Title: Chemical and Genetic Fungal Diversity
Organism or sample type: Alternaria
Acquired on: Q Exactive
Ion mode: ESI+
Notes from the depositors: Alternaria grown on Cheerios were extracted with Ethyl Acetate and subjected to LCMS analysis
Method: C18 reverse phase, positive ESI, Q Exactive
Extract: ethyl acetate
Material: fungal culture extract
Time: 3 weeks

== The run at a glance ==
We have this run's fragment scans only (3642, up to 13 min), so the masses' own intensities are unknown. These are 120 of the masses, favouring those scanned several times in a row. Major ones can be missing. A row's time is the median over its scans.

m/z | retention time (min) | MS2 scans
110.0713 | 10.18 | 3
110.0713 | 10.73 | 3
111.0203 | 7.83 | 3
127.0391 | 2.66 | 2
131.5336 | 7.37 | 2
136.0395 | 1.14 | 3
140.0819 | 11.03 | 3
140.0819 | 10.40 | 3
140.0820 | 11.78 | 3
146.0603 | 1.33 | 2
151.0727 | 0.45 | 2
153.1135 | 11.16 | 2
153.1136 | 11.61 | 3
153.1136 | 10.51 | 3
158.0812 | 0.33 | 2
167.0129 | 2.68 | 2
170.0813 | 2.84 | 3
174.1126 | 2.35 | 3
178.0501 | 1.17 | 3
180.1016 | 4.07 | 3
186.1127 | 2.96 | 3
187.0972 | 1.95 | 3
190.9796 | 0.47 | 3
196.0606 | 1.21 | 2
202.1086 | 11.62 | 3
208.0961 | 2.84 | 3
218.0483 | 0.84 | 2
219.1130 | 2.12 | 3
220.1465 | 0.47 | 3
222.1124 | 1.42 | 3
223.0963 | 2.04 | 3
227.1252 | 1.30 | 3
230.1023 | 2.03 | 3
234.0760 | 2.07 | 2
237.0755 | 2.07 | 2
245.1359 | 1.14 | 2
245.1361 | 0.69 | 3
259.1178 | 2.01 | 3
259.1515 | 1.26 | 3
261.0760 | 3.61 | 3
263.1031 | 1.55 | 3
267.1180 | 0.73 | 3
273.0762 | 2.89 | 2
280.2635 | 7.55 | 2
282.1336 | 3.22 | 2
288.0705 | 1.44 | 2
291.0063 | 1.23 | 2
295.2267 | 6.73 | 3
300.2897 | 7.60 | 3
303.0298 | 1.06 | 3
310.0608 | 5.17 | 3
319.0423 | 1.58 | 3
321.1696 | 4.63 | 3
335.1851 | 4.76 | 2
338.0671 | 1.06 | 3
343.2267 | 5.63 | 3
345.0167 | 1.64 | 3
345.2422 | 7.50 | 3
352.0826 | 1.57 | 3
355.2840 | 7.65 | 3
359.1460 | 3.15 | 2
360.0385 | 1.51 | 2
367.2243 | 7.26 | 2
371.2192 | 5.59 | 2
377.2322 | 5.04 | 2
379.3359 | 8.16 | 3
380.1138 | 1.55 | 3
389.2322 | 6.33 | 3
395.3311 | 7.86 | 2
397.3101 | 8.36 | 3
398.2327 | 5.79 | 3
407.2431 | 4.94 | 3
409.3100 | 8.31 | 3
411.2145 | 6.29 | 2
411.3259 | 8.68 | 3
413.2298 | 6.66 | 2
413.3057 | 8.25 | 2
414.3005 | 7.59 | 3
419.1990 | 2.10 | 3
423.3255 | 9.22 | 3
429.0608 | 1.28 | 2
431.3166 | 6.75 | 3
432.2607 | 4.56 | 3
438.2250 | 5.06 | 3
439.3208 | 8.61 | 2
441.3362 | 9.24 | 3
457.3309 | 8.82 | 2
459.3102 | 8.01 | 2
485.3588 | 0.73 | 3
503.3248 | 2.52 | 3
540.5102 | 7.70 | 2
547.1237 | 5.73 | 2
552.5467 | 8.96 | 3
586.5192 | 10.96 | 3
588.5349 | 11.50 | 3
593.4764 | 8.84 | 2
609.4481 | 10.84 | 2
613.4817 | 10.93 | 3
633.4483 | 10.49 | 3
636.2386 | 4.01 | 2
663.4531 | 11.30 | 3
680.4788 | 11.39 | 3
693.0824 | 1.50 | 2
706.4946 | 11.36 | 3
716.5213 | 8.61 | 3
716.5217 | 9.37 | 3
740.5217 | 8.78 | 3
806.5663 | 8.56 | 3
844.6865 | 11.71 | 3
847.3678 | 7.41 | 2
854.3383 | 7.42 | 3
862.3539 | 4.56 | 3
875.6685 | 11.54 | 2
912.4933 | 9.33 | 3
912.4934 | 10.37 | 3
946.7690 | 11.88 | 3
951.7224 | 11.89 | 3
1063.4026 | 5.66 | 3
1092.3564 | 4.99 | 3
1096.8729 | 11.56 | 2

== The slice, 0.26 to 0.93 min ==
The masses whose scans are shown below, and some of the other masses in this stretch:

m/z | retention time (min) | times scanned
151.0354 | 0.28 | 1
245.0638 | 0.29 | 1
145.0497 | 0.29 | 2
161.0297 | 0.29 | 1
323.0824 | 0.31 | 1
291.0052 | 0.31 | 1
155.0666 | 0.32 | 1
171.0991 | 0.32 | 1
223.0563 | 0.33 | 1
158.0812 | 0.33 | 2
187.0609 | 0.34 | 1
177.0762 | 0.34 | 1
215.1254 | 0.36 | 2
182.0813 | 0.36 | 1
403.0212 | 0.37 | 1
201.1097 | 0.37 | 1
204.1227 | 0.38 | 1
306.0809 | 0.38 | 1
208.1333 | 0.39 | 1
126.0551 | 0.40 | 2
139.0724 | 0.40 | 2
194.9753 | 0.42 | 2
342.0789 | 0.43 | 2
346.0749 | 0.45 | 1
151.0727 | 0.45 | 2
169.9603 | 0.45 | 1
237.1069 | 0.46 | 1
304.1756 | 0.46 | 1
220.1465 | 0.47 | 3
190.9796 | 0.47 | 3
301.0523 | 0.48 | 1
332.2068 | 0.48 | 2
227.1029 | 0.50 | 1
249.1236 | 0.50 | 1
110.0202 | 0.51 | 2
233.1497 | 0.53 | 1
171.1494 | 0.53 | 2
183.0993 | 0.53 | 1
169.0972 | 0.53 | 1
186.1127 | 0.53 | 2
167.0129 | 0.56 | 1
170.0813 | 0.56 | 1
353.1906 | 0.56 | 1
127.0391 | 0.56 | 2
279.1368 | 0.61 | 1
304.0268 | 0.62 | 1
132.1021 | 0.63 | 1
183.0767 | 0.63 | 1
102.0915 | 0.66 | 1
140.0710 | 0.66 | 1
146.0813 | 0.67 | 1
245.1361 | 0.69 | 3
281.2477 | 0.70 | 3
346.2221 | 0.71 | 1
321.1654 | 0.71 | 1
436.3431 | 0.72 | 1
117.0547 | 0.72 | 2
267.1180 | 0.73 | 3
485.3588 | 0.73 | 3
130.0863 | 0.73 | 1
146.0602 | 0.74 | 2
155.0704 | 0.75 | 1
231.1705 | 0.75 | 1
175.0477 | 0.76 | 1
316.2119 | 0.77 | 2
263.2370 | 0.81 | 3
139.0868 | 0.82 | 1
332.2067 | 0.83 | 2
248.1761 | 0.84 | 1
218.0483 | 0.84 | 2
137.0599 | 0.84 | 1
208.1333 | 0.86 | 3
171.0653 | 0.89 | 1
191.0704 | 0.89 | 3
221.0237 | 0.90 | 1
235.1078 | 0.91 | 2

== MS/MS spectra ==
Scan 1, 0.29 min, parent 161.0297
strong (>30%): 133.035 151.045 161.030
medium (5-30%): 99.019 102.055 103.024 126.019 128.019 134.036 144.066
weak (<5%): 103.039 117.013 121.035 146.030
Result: Reads as magnesium adduct ion (MgC4H9O5+).

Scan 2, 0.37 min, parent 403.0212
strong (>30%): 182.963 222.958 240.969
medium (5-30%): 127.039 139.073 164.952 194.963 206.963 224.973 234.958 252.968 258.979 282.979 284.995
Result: Losses from the precursor: C6H10O5 to 240.969, C6H12O6 to 222.958. Small ions: 127.039 C6H7O3+.

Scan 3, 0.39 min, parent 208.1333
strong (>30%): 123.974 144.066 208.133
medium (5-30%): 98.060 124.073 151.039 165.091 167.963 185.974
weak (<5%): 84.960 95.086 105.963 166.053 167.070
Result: Tentative composition C12H18NO2+. Much of the strong signal is not assigned to this ion.

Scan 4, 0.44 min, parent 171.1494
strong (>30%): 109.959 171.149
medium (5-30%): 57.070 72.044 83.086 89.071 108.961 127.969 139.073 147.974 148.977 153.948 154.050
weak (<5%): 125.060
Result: Tentative composition C9H19N2O+. This scan alone may not settle the call. Much of the strong signal is not assigned to this ion.

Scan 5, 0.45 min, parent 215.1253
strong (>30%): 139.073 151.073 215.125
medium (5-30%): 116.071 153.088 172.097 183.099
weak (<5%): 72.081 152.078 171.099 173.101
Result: [M+H]+ of C7H14N6O2; best candidate, uncertain: 2-N,4-N-bis(methoxymethyl)-1,3,5-triazine-2,4,6-triamine, COCNc1nc(N)nc(NCOC)n1. Likely class: Triazines.
Annotated peaks: m/z 183.099 C6H11N6O+ (CH4O lost); m/z 215.125 C7H15N6O2+ (precursor)
Chance of each structure for C7H14N6O2 [M+H]+: 2-N,4-N-bis(methoxymethyl)-1,3,5-triazine-2,4,6-triamine, COCNc1nc(N)nc(NCOC)n1, p=67%; 2-N,2-N-bis(methoxymethyl)-1,3,5-triazine-2,4,6-triamine, COCN(COC)c1nc(N)nc(N)n1, p=10%; something else, p=23%

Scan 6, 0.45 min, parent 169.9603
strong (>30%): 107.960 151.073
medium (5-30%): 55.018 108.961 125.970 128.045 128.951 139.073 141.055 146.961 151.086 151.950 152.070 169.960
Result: Losses from the precursor: H2O to 151.950.

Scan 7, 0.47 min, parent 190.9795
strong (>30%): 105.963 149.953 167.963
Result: Reads as inorganic or metal-containing ion.

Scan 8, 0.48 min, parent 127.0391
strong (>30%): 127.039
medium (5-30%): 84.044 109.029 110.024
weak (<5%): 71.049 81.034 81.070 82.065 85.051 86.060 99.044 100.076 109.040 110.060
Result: Losses from the precursor: H2O to 109.029, CO to 99.044, CH2O2 to 81.034. Small ions: 109.029 C6H5O2+, 99.044 C5H7O2+, 81.034 C5H5O+, 71.049 C4H7O+.

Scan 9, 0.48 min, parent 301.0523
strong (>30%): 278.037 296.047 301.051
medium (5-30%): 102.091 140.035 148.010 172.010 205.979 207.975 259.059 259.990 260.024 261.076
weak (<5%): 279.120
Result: Not annotated.

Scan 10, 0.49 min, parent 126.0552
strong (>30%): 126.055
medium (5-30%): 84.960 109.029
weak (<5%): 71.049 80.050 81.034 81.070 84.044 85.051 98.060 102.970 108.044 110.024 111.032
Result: Ion formula C6H8NO2+; adduct and structure open.
Annotated peaks: m/z 71.049 C4H7O+ (C2HNO lost); m/z 80.050 C5H6N+ (CH2O2 lost); m/z 81.034 C5H5O+ (CH3NO lost); m/z 84.044 C4H6NO+ (C2H2O lost); m/z 98.060 C5H8NO+ (CO lost); m/z 108.044 C6H6NO+ (H2O lost); m/z 109.029 C6H5O2+ (NH3 lost); m/z 110.024 C5H4NO2+ (CH4 lost); m/z 111.032 C5H5NO2+•; m/z 126.055 C6H8NO2+ (precursor)

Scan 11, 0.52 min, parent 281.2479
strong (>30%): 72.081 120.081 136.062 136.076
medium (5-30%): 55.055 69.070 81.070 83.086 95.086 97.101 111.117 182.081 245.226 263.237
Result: Losses from the precursor: H2O to 263.237, 2 H2O to 245.226. Small ions: 111.117 C8H15+, 97.101 C7H13+, 95.086 C7H11+, 83.086 C6H11+, 81.070 C6H9+, 72.081 C4H10N+, 69.070 C5H9+, 55.055 C4H7+.

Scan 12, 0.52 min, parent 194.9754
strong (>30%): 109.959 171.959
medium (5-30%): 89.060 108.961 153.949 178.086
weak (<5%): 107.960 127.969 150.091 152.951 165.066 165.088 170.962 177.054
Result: Reads as inorganic or metal-containing ion.

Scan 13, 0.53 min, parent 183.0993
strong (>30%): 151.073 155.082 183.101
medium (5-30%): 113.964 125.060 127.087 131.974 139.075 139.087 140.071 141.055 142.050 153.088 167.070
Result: Tentative composition C6H11N6O+. Possibly formed in the source.

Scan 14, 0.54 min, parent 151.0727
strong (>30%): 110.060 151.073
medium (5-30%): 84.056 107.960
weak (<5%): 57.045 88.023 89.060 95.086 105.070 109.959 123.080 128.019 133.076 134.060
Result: Small ions: 110.060 C6H8NO+, 89.060 C4H9O2+, 84.056 C3H6N3+, 57.045 C2H5N2+.

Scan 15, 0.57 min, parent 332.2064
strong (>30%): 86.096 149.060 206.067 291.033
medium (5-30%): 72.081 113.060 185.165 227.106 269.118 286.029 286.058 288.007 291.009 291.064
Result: Tentative composition C16H30NO6+. This scan alone may not settle the call.

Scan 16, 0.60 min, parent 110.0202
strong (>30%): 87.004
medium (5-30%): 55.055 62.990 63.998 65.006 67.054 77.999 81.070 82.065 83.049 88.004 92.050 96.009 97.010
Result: Not annotated.

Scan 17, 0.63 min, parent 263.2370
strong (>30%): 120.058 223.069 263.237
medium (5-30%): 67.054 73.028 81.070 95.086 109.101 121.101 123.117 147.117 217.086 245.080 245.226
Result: Ion formula C18H31O+; adduct and structure open.

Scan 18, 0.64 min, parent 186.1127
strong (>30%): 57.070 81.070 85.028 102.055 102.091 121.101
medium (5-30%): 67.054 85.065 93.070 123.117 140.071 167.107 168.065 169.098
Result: Ion C9H16NO3+, likely [M+H]+ of C9H15NO3; structure open.
Annotated peaks: m/z 57.070 C4H9+; m/z 67.054 C5H7+; m/z 81.070 C6H9+; m/z 85.028 C4H5O2+; m/z 85.065 C5H9O+; m/z 93.070 C7H9+ (C2H7NO3 lost); m/z 102.055 C4H8NO2+ (C5H8O lost); m/z 102.091 C5H12NO+ (C4H4O2 lost); m/z 140.071 C7H10NO2+ (C2H6O lost)
Chance of each structure for C9H15NO3 [M+H]+: CC(=O)CC(=O)NC(=O)CC(C)C (in silico), p=7%; 2-methyl-N-(3-oxobutanoyl)butanamide, CCC(C)C(=O)NC(=O)CC(C)=O, p=6%; N-(3-oxobutanoyl)pentanamide, CCCCC(=O)NC(=O)CC(C)=O, p=4%; something else, p=83%

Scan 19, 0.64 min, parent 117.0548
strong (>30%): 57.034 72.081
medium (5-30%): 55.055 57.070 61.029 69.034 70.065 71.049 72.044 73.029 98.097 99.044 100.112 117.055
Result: Losses from the precursor: C2H4O2 to 57.034. Small ions: 99.044 C5H7O2+, 73.029 C3H5O2+, 72.044 C3H6NO+, 71.049 C4H7O+, 69.034 C4H5O+, 61.029 C2H5O2+, 57.070 C4H9+, 57.034 C3H5O+, 55.055 C4H7+.

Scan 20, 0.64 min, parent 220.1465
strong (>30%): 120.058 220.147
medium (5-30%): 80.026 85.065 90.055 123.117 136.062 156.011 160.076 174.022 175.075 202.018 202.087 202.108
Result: Ion C11H23ClNO+, likely [M+H]+ of C11H22ClNO; structure open.
Annotated peaks: m/z 80.026 C2H7ClN+; m/z 85.065 C5H9O+; m/z 120.058 C5H11ClN+; m/z 123.117 C9H15+; m/z 220.147 C11H23ClNO+ (precursor)
Chance of each structure for C11H22ClNO [M+H]+: CC1(C)CC(O)CC(C)(C)N1CCCl (in silico), p=21%; something else, p=79%

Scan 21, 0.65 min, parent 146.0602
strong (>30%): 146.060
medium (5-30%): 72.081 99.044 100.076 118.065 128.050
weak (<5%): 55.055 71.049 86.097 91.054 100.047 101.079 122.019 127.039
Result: Ion formula C9H8NO+; adduct and structure open. This scan alone may not settle the call.

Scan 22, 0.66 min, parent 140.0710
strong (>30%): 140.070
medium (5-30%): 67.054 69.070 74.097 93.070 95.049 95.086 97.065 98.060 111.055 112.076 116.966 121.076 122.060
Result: Ion formula C7H10NO2+; adduct and structure open. Possibly formed in the source.
Annotated peaks: m/z 67.054 C5H7+ (C2H3NO2 lost); m/z 69.070 C5H9+ (C2HNO2 lost); m/z 95.049 C6H7O+ (CH3NO lost); m/z 97.065 C6H9O+ (HNCO lost); m/z 98.060 C5H8NO+ (C2H2O lost); m/z 112.076 C6H10NO+ (CO lost); m/z 122.060 C7H8NO+ (H2O lost); m/z 140.070 C7H10NO2+ (precursor)

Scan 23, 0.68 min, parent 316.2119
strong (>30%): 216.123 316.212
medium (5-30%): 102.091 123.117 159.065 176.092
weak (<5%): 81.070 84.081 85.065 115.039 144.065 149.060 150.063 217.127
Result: [M+H]+ of C16H29NO5; best candidate, uncertain: COC(=O)CCC(=O)OCCN1C(C)(C)CC(O)CC1(C)C.
Annotated peaks: m/z 85.065 C5H9O+; m/z 102.091 C5H12NO+; m/z 115.039 C5H7O3+; m/z 123.117 C9H15+; m/z 149.060 C9H9O2+; m/z 159.065 C7H11O4+; m/z 176.092 C7H14NO4+; m/z 216.123 C10H18NO4+; m/z 316.212 C16H30NO5+ (precursor)
Chance of each structure for C16H29NO5 [M+H]+: COC(=O)CCC(=O)OCCN1C(C)(C)CC(O)CC1(C)C, p=65%; C=C(CC(=O)OC)OOCCN1C(C)(C)CC(O)CC1(C)C, p=6%; COC(=O)CCC(=O)OCCN1C(C)(C)CCC(O)C1(C)C, p=3%; something else, p=26%

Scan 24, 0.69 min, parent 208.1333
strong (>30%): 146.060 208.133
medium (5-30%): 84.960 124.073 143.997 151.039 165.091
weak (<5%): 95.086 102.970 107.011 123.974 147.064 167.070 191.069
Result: Ion formula C12H18NO2+; adduct and structure open. This scan alone may not settle the call.
Annotated peaks: m/z 95.086 C7H11+; m/z 146.060 C9H8NO+; m/z 165.091 C10H13O2+ (C2H5N lost); m/z 208.133 C12H18NO2+ (precursor)

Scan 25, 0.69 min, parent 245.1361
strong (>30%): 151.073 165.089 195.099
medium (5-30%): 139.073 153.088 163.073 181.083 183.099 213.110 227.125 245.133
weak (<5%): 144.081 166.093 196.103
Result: Ion C8H17N6O3+, likely [M+H]+ of C8H16N6O3; structure open.
Annotated peaks: m/z 163.073 C6H7N6+; m/z 165.089 C6H9N6+; m/z 181.083 C6H9N6O+; m/z 183.099 C6H11N6O+ (C2H6O2 lost); m/z 195.099 C7H11N6O+; m/z 213.110 C7H13N6O2+ (CH4O lost); m/z 227.125 C8H15N6O2+ (H2O lost); m/z 245.133 C8H17N6O3+ (precursor)

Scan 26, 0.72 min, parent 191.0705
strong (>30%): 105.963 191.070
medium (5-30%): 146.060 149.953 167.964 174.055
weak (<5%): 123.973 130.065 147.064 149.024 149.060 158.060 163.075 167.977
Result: Tentative composition C11H11O3+. This scan alone may not settle the call.

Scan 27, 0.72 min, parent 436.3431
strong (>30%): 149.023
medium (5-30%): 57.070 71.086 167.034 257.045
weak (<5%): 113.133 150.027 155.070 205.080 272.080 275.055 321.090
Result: Ion C26H46NO4+, likely [M+NH4]+ of C26H42O4; structure open.
Annotated peaks: m/z 57.070 C4H9+; m/z 71.086 C5H11+; m/z 149.023 C8H5O3+; m/z 167.034 C8H7O4+
Chance of each structure for C26H42O4 [M+NH4]+: Dinonyl phthalate, CCCCCCCCCOC(=O)c1ccccc1C(=O)OCCCCCCCCC, p=11%; Octyl decyl phthalate, CCCCCCCCCCOC(=O)c1ccccc1C(=O)OCCCCCCCC, p=5%; 1-O-heptyl 2-O-undecyl benzene-1,2-dicarboxylate, CCCCCCCCCCCOC(=O)c1ccccc1C(=O)OCCCCCCC, p=4%; bis(2-ethylheptyl) benzene-1,2-dicarboxylate, CCCCCC(CC)COC(=O)c1ccccc1C(=O)OCC(CC)CCCCC, p=3%; something else, p=77%

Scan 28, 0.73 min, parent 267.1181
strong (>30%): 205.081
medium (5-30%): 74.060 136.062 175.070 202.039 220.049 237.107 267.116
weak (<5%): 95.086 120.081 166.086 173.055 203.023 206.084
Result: Appears at about the same time as scan 25, and the two masses fit one molecule, C8H16N6O3, as [M+H]+ there and [M+Na]+ here. That would make the ion C8H16N6NaO3+.
Annotated peaks: m/z 74.060 C3H8NO+; m/z 136.062 C5H6N5+; m/z 205.081 C6H10N6NaO+ (C2H6O2 lost); m/z 237.107 C7H14N6NaO2+ (CH2O lost); m/z 267.116 C8H16N6NaO3+ (precursor)
Chance of each structure for C8H16N6O3 [M+Na]+: COCN(COC)c1nc(N)nc(NCO)n1, p=47%; COCNc1nc(NCO)nc(NCOC)n1, p=10%; COCNc1nc(N)nc(N(CO)COC)n1, p=5%; something else, p=38%

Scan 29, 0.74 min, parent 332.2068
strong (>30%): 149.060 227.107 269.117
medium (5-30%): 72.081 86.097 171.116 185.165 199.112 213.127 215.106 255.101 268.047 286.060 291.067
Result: Tentative composition C16H30NO6+. This scan alone may not settle the call.

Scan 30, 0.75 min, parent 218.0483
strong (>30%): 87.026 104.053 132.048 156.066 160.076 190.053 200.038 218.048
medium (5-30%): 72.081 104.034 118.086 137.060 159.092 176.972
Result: Tentative composition C8H12NO4S+.
Annotated peaks: m/z 72.081 C4H10N+; m/z 87.026 C4H7S+; m/z 104.034 C3H6NO3+; m/z 104.053 C4H10NS+; m/z 118.086 C5H12NO2+ (C3O2S lost); m/z 132.048 C5H10NOS+ (C3H2O3 lost); m/z 137.060 C8H9O2+ (H3NO2S lost); m/z 156.066 C7H10NO3+ (CH2OS lost); m/z 190.053 C7H12NO3S+ (CO lost); m/z 200.038 C8H10NO3S+ (H2O lost); m/z 218.048 C8H12NO4S+ (precursor)

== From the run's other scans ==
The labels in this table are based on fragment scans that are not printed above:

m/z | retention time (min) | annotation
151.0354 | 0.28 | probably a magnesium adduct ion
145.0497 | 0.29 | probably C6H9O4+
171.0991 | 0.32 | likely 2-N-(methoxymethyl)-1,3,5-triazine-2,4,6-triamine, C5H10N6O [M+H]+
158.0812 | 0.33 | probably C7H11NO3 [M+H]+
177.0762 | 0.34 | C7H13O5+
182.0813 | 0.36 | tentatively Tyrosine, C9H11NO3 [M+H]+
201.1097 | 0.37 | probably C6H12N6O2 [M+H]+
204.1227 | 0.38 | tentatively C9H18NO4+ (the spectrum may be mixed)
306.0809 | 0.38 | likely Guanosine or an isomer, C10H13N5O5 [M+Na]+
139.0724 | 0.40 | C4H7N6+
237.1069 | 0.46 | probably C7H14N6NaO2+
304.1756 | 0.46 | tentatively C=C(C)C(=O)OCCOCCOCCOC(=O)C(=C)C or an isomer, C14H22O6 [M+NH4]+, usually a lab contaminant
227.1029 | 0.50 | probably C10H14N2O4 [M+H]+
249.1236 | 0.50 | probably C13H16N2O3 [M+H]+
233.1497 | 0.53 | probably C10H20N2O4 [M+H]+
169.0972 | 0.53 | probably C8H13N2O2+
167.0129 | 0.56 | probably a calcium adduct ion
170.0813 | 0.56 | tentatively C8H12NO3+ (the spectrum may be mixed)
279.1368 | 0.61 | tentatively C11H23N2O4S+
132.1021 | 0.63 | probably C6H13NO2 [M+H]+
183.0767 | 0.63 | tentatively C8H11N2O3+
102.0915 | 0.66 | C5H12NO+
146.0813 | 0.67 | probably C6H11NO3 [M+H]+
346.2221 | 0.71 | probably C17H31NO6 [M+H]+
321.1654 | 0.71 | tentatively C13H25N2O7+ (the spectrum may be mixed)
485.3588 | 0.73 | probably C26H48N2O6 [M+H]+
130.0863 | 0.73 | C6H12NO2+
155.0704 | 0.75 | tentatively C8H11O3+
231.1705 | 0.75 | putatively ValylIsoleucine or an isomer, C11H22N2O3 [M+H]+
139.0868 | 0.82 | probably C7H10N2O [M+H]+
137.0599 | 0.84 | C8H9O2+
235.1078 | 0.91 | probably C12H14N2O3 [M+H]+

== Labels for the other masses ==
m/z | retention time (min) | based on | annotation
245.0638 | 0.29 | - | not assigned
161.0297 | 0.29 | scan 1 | probably a magnesium adduct ion
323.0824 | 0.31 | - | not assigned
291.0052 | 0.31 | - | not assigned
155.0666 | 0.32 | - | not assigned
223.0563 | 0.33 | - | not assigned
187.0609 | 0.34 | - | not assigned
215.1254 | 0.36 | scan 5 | tentatively 2-N,4-N-bis(methoxymethyl)-1,3,5-triazine-2,4,6-triamine, C7H14N6O2 [M+H]+, usually a lab contaminant
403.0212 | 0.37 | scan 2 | not assigned
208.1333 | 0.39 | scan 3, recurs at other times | tentatively C12H18NO2+ (the spectrum may be mixed) (perhaps background, or a peak's tail)
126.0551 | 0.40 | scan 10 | C6H8NO2+
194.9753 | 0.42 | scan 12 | probably an inorganic or metal-containing ion
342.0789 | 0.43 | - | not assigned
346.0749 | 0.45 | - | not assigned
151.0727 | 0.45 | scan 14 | not assigned
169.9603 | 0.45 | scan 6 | not assigned
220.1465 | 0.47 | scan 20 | probably C11H22ClNO [M+H]+
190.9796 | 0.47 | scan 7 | probably an inorganic or metal-containing ion
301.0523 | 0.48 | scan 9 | not assigned
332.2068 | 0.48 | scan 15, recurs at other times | tentatively C16H30NO6+ (perhaps background, or a peak's tail)
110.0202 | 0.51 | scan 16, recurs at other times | not assigned (perhaps background, or a peak's tail)
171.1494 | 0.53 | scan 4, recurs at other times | tentatively C9H19N2O+ (the spectrum may be mixed) (perhaps background, or a peak's tail)
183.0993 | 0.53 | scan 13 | tentatively C6H11N6O+
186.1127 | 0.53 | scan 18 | probably C9H15NO3 [M+H]+
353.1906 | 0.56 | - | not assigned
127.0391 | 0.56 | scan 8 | not assigned
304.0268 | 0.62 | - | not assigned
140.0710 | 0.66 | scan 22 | C7H10NO2+
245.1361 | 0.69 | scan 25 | probably C8H16N6O3 [M+H]+
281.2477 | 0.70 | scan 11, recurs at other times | not assigned (perhaps background, or a peak's tail)
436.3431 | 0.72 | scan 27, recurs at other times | probably C26H42O4 [M+NH4]+ (perhaps background, or a peak's tail)
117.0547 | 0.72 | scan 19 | not assigned
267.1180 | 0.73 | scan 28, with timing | probably [M+Na]+ of the molecule that gives 245.1361 (C8H16N6O3)
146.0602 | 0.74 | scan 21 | probably C9H8NO+
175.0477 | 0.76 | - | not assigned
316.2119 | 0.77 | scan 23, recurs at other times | tentatively COC(=O)CCC(=O)OCCN1C(C)(C)CC(O)CC1(C)C, C16H29NO5 [M+H]+, usually a lab contaminant (perhaps background, or a peak's tail)
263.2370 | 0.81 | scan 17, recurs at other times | probably C18H31O+ (perhaps background, or a peak's tail)
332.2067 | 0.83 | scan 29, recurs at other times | tentatively C16H30NO6+ (perhaps background, or a peak's tail)
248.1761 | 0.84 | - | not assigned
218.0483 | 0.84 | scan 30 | tentatively C8H12NO4S+
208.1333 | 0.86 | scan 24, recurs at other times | probably C12H18NO2+ (perhaps background, or a peak's tail)
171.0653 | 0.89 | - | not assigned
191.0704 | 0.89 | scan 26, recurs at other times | tentatively C11H11O3+ (perhaps background, or a peak's tail)
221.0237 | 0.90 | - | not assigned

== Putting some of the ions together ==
- At 0.69 min, 2 masses probably come from one molecule, C8H16N6O3: 245.1361 [M+H]+ and 267.1180 [M+Na]+.